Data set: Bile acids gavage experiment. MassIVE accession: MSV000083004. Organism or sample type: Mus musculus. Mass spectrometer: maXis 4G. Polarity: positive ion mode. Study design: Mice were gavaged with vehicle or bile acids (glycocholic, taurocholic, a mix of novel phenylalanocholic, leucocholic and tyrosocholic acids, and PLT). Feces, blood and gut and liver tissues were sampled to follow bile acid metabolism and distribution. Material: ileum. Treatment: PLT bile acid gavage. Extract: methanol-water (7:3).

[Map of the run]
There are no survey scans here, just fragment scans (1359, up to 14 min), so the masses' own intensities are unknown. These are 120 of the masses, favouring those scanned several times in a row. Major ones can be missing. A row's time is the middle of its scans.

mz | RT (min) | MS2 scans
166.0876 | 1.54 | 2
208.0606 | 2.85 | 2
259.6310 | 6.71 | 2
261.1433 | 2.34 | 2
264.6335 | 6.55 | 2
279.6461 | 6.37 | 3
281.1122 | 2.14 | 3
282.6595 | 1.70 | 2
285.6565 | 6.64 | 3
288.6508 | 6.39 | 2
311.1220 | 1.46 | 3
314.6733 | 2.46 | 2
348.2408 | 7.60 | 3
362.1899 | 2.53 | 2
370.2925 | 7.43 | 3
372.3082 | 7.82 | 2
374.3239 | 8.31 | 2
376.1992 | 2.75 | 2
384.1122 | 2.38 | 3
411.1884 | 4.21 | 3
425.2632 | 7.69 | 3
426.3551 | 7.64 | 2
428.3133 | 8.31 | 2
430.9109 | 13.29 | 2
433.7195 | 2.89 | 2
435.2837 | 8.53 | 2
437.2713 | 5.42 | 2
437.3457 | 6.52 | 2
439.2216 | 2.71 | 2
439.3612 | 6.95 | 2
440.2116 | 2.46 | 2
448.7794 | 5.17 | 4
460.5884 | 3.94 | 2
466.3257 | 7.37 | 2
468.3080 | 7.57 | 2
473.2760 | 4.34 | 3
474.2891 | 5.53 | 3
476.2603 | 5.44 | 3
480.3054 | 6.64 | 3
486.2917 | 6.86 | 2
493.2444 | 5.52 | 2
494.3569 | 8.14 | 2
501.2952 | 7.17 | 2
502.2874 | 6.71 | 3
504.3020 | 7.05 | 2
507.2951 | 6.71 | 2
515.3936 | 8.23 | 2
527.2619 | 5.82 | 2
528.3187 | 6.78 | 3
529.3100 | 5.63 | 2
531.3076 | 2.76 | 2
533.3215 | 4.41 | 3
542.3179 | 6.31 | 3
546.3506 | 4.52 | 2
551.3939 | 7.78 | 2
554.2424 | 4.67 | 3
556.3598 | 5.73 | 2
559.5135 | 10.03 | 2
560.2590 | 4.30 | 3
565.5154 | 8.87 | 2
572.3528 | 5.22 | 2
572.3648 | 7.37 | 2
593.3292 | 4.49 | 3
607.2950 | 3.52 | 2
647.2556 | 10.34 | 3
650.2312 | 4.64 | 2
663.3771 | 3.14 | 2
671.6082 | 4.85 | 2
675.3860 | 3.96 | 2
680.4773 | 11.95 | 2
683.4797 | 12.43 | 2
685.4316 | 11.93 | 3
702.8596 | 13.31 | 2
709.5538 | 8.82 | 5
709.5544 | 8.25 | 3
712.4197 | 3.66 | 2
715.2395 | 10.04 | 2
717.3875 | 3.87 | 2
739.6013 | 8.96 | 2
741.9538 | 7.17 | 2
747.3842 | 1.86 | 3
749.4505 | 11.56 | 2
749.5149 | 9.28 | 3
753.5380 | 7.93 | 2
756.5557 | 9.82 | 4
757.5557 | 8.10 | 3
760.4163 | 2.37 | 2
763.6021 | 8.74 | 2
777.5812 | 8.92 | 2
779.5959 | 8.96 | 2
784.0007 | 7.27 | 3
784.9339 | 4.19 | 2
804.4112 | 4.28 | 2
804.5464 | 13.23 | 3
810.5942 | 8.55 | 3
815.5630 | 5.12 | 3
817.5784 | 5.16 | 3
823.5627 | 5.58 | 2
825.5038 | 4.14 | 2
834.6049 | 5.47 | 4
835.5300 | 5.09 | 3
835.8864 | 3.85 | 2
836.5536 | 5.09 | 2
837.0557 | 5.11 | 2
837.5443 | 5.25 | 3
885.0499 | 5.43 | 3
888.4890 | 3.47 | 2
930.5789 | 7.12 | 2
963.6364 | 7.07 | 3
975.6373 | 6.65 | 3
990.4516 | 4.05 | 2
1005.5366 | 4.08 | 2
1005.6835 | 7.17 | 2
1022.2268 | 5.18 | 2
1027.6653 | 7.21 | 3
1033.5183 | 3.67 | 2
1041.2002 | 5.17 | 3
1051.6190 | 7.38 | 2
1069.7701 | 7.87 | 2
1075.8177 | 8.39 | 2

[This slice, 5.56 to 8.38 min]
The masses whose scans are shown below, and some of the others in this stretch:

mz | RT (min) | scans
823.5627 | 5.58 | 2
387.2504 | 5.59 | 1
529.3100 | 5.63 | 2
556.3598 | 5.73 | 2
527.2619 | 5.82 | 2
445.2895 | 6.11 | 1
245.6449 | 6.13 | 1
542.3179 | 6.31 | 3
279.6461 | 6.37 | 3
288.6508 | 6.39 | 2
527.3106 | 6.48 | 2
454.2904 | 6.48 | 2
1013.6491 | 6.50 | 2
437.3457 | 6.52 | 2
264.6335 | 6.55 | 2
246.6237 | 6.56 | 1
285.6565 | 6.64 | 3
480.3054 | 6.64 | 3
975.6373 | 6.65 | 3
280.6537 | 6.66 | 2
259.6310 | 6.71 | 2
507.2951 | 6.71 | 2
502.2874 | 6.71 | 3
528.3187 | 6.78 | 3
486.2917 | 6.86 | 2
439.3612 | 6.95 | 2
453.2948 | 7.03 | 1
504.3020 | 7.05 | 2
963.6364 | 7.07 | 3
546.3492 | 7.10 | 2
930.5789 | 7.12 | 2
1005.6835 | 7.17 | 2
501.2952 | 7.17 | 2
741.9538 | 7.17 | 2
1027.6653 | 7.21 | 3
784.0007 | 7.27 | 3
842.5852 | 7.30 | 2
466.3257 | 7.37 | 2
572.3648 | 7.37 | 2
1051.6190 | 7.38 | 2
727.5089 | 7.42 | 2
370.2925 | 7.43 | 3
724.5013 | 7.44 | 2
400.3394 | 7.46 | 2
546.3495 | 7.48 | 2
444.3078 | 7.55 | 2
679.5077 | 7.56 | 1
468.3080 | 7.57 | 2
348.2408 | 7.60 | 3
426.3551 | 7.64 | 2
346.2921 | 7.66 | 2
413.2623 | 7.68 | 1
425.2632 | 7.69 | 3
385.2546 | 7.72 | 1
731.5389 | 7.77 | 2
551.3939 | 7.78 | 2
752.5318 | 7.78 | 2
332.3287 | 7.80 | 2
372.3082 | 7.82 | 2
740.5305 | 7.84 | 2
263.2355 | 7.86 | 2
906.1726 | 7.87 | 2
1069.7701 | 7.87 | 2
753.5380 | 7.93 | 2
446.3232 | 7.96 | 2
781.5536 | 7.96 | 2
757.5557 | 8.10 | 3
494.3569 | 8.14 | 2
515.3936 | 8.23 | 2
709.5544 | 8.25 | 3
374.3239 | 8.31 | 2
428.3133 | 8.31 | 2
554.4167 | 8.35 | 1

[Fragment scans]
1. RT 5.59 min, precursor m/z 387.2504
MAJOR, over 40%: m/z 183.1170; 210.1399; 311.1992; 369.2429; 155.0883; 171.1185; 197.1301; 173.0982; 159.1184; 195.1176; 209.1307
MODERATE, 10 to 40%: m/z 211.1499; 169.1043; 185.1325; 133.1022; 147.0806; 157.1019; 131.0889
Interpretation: Losses from the precursor: H2O to 369.2429. Low-mass fragments fit 157.1019 C12H13+, 133.1022 C10H13+.

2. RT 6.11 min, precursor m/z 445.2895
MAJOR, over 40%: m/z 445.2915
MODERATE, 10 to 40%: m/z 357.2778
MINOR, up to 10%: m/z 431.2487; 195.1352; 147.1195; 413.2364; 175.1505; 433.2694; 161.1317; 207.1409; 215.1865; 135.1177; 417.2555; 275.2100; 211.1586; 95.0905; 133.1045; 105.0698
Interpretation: Low-mass fragments fit 135.1177 C10H15+, 105.0698 C8H9+.

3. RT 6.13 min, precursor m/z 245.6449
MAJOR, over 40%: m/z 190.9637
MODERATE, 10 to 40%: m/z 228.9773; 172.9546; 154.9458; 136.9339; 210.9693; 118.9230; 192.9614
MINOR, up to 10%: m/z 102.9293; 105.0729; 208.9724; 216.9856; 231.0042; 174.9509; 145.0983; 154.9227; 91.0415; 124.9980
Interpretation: Reads as inorganic or metal-containing ion.

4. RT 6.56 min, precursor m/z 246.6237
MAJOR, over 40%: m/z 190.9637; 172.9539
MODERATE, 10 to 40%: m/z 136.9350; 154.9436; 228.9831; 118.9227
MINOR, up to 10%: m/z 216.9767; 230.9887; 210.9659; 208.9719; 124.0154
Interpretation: Reads as inorganic or metal-containing ion.

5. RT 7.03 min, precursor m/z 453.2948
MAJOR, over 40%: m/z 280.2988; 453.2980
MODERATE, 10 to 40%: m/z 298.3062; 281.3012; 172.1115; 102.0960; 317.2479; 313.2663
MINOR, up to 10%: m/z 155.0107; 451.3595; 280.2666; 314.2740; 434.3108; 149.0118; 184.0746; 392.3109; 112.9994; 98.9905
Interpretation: Tentative composition C27H42NaO4+. Another ion of the same compound would help confirm this.

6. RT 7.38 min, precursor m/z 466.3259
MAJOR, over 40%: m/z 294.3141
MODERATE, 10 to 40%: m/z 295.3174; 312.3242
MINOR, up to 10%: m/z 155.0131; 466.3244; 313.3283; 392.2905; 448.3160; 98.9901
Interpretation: The ion is C23H49NO6P+. This scan alone may not settle the call.

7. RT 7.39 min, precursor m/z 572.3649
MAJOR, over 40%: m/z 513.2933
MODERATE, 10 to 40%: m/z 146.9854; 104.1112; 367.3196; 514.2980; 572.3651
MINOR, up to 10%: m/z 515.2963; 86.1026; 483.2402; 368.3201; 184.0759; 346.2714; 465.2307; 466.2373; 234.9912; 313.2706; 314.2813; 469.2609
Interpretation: The ion is C28H56NNaO7P+. This scan alone may not settle the call.

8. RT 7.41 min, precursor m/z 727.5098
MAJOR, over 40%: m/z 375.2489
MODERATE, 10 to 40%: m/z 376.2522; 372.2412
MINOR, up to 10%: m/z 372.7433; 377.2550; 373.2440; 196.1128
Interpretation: Tentative composition C42H72NaO8+. This scan alone may not settle the call.

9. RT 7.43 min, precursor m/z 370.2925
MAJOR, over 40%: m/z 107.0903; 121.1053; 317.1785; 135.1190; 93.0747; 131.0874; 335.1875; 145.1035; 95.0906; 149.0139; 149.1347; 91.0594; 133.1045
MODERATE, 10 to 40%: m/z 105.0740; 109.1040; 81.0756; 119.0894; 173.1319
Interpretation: The ion is C21H40NO4+. This scan alone may not settle the call. Some main peaks are unassigned, so the spectrum may be mixed.

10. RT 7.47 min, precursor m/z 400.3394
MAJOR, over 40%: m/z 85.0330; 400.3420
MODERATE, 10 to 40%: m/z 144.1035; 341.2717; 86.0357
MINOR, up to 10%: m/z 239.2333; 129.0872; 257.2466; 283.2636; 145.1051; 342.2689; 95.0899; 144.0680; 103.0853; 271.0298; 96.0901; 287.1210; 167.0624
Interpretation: The ion is C23H46NO4+. This scan alone may not settle the call. Some main peaks are unassigned, so the spectrum may be mixed.

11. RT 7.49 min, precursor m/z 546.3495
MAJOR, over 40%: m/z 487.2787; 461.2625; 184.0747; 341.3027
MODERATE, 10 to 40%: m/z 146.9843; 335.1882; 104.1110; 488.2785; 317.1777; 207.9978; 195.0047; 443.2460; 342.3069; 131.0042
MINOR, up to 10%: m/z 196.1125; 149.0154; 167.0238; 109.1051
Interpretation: C26H54NNaO7P+; most likely C26H54NO7P as [M+Na]+. No structure assigned.

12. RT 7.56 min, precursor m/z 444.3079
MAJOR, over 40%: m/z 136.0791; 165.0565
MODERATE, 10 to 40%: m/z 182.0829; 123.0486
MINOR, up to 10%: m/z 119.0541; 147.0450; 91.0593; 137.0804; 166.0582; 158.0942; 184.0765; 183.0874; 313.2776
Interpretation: The ion is C27H42NO4+. This scan alone may not settle the call. Some main peaks are unassigned, so the spectrum may be mixed.

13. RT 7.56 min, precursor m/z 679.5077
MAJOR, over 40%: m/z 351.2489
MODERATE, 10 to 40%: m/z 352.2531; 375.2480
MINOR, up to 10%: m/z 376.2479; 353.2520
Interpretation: Tentative composition C38H72NaO8+. Another ion of the same compound would help confirm this.

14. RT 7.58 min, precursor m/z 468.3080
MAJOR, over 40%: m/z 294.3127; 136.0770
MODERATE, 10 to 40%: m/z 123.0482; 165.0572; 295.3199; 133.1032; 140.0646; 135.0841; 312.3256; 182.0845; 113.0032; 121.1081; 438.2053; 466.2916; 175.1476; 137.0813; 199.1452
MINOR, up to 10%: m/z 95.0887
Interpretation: The ion is C29H42NO4+.

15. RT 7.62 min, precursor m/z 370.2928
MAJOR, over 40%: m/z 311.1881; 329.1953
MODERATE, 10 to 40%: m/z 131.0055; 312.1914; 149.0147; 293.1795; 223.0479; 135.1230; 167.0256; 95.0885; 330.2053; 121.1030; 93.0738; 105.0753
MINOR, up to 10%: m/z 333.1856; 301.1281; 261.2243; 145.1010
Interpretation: Tentative composition C21H40NO4+. Some main peaks are unassigned, so the spectrum may be mixed.

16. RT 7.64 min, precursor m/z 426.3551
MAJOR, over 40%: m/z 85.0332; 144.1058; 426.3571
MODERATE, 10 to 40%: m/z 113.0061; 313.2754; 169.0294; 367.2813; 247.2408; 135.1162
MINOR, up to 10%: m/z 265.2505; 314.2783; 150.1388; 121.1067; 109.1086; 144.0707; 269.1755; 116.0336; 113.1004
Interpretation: The ion is C25H48NO4+. Some main peaks are unassigned, so the spectrum may be mixed.

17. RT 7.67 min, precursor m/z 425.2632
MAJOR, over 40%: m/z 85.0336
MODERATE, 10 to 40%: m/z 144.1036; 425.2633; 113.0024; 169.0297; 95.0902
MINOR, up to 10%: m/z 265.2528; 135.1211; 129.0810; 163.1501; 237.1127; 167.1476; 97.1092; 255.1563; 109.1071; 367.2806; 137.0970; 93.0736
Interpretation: Tentative composition C20H42O7P+. This scan alone may not settle the call. Some main peaks are unassigned, so the spectrum may be mixed.

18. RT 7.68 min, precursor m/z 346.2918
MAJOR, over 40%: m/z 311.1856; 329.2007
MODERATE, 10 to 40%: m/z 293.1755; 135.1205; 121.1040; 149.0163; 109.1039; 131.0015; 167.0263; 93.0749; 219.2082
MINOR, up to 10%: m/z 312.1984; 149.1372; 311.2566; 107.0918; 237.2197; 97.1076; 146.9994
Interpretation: Tentative composition C19H40NO4+. This scan alone may not settle the call. Some main peaks are unassigned, so the spectrum may be mixed.

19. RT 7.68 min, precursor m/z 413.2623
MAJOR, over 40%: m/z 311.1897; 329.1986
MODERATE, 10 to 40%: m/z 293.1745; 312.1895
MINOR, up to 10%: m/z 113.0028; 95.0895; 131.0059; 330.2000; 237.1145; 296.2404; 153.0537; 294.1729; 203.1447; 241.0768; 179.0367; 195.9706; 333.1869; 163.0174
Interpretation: Candidate ion formulas, none certain: C21H37N2O6+ 0.11.

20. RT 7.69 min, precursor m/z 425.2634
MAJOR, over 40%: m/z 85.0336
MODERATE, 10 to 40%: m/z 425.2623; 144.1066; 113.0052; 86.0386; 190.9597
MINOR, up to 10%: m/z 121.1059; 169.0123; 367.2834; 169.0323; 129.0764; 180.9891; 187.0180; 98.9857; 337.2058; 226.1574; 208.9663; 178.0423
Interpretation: Tentative composition C20H42O7P+. This scan alone may not settle the call. Some main peaks are unassigned, so the spectrum may be mixed.

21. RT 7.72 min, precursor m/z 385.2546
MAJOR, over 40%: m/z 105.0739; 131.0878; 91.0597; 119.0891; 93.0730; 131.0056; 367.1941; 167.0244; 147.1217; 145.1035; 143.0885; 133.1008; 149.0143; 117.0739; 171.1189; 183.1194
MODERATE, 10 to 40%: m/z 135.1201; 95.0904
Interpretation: Unassigned.

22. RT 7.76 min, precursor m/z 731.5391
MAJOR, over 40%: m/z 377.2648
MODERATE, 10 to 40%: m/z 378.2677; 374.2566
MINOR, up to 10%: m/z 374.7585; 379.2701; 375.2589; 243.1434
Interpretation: The ion is C42H76NaO8+. This scan alone may not settle the call.

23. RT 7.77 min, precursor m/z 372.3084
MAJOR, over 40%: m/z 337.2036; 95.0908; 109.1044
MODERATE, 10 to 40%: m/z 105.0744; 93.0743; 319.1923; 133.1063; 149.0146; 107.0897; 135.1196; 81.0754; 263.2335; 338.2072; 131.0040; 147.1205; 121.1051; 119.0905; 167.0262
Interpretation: The ion is C21H42NO4+. Some main peaks are unassigned, so the spectrum may be mixed.

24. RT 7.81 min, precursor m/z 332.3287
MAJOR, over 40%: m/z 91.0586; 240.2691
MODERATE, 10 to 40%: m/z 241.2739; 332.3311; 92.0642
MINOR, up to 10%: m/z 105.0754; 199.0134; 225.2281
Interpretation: The ion is C23H42N+. This scan alone may not settle the call. Some main peaks are unassigned, so the spectrum may be mixed.

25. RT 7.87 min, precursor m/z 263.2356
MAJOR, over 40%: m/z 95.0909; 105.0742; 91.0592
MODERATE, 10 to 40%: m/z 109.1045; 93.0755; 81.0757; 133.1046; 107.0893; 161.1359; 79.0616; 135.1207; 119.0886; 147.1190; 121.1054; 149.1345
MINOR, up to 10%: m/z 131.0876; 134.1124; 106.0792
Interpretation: Tentative composition C18H31O+. Some main peaks are unassigned, so the spectrum may be mixed.

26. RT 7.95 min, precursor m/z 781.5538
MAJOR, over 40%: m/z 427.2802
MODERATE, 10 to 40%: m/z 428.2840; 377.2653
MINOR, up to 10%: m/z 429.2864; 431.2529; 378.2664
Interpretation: Tentative composition C44H79NO8P+. The selected precursor is its M+1 isotope peak.

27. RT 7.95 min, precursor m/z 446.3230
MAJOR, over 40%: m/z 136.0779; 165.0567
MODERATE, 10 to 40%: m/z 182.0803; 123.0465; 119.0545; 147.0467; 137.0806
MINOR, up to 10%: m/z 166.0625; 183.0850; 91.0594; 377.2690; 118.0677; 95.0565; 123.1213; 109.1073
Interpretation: The ion is C27H44NO4+. This scan alone may not settle the call. Some main peaks are unassigned, so the spectrum may be mixed.

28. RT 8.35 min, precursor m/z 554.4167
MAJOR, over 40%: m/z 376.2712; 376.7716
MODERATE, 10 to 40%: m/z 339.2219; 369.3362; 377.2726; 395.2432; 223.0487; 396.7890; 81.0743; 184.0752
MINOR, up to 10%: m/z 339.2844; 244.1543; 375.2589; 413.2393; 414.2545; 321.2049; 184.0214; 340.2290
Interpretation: Tentative composition C35H56NO4+. Some main peaks are unassigned, so the spectrum may be mixed.

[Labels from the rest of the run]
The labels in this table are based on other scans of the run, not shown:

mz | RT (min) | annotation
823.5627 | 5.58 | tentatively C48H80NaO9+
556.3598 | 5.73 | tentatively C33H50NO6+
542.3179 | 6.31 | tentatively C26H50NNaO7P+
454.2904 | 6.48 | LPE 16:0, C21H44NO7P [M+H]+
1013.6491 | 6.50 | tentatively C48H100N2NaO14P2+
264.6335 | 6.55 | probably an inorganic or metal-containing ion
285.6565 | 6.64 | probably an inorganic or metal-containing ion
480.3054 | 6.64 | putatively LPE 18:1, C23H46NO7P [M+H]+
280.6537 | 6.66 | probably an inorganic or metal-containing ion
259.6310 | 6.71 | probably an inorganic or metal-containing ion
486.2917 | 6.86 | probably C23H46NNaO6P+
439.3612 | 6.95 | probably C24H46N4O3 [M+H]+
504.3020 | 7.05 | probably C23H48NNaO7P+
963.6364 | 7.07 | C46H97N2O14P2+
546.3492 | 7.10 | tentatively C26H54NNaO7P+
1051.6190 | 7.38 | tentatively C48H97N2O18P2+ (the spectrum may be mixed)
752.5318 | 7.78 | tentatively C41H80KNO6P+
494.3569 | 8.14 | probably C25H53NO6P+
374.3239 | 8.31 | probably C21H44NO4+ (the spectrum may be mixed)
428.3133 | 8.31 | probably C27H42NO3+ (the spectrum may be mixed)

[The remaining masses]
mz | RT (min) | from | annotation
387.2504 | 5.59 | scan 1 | not assigned
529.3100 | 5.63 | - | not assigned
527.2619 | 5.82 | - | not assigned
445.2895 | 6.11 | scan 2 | not assigned
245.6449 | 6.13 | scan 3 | probably an inorganic or metal-containing ion
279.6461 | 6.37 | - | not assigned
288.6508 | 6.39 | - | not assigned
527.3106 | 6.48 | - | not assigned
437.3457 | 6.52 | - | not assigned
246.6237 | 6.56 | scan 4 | probably an inorganic or metal-containing ion
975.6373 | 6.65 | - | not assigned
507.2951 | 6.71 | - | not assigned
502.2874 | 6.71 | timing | probably [M+Na]+ of the molecule that gives 480.3054 (putatively LPE 18:1)
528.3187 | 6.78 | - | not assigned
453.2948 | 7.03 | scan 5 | tentatively C27H42NaO4+
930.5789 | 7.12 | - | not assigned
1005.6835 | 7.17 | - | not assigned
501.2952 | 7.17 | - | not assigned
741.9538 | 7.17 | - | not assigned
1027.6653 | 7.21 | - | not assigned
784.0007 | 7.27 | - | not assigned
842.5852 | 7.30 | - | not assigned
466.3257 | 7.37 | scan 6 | probably C23H49NO6P+
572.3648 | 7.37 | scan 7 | probably C28H56NNaO7P+
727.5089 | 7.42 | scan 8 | tentatively C42H72NaO8+
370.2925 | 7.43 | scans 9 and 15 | probably C21H40NO4+ (the spectrum may be mixed)
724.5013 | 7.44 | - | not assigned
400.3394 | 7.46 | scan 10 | probably C23H46NO4+ (the spectrum may be mixed)
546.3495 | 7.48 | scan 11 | probably C26H54NO7P [M+Na]+
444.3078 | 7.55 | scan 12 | probably C27H42NO4+ (the spectrum may be mixed)
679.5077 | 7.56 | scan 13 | tentatively C38H72NaO8+
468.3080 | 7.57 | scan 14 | probably C29H42NO4+
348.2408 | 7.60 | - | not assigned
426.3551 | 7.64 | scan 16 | probably C25H48NO4+ (the spectrum may be mixed)
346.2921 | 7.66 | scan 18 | tentatively C19H40NO4+ (the spectrum may be mixed)
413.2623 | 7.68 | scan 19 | not assigned
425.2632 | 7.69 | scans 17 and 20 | tentatively C20H42O7P+ (the spectrum may be mixed)
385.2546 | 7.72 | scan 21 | not assigned
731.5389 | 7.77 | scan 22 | probably C42H76NaO8+
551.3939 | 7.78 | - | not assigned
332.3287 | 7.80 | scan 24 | probably C23H42N+ (the spectrum may be mixed)
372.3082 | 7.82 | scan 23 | probably C21H42NO4+ (the spectrum may be mixed)
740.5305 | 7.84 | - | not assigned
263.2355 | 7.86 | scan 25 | tentatively C18H31O+ (the spectrum may be mixed)
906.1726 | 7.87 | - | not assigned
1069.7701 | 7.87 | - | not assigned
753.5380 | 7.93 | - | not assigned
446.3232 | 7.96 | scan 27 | probably C27H44NO4+ (the spectrum may be mixed)
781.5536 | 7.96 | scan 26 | perhaps an isotope peak of C44H79NO8P+
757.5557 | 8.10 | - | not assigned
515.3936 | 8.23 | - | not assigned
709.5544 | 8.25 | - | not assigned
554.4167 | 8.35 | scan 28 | tentatively C35H56NO4+ (the spectrum may be mixed)

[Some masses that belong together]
- At 6.64 min, 2 masses probably come from one molecule, putatively LPE 18:1 (C23H46NO7P): 480.3054 [M+H]+ and 502.2874 [M+Na]+.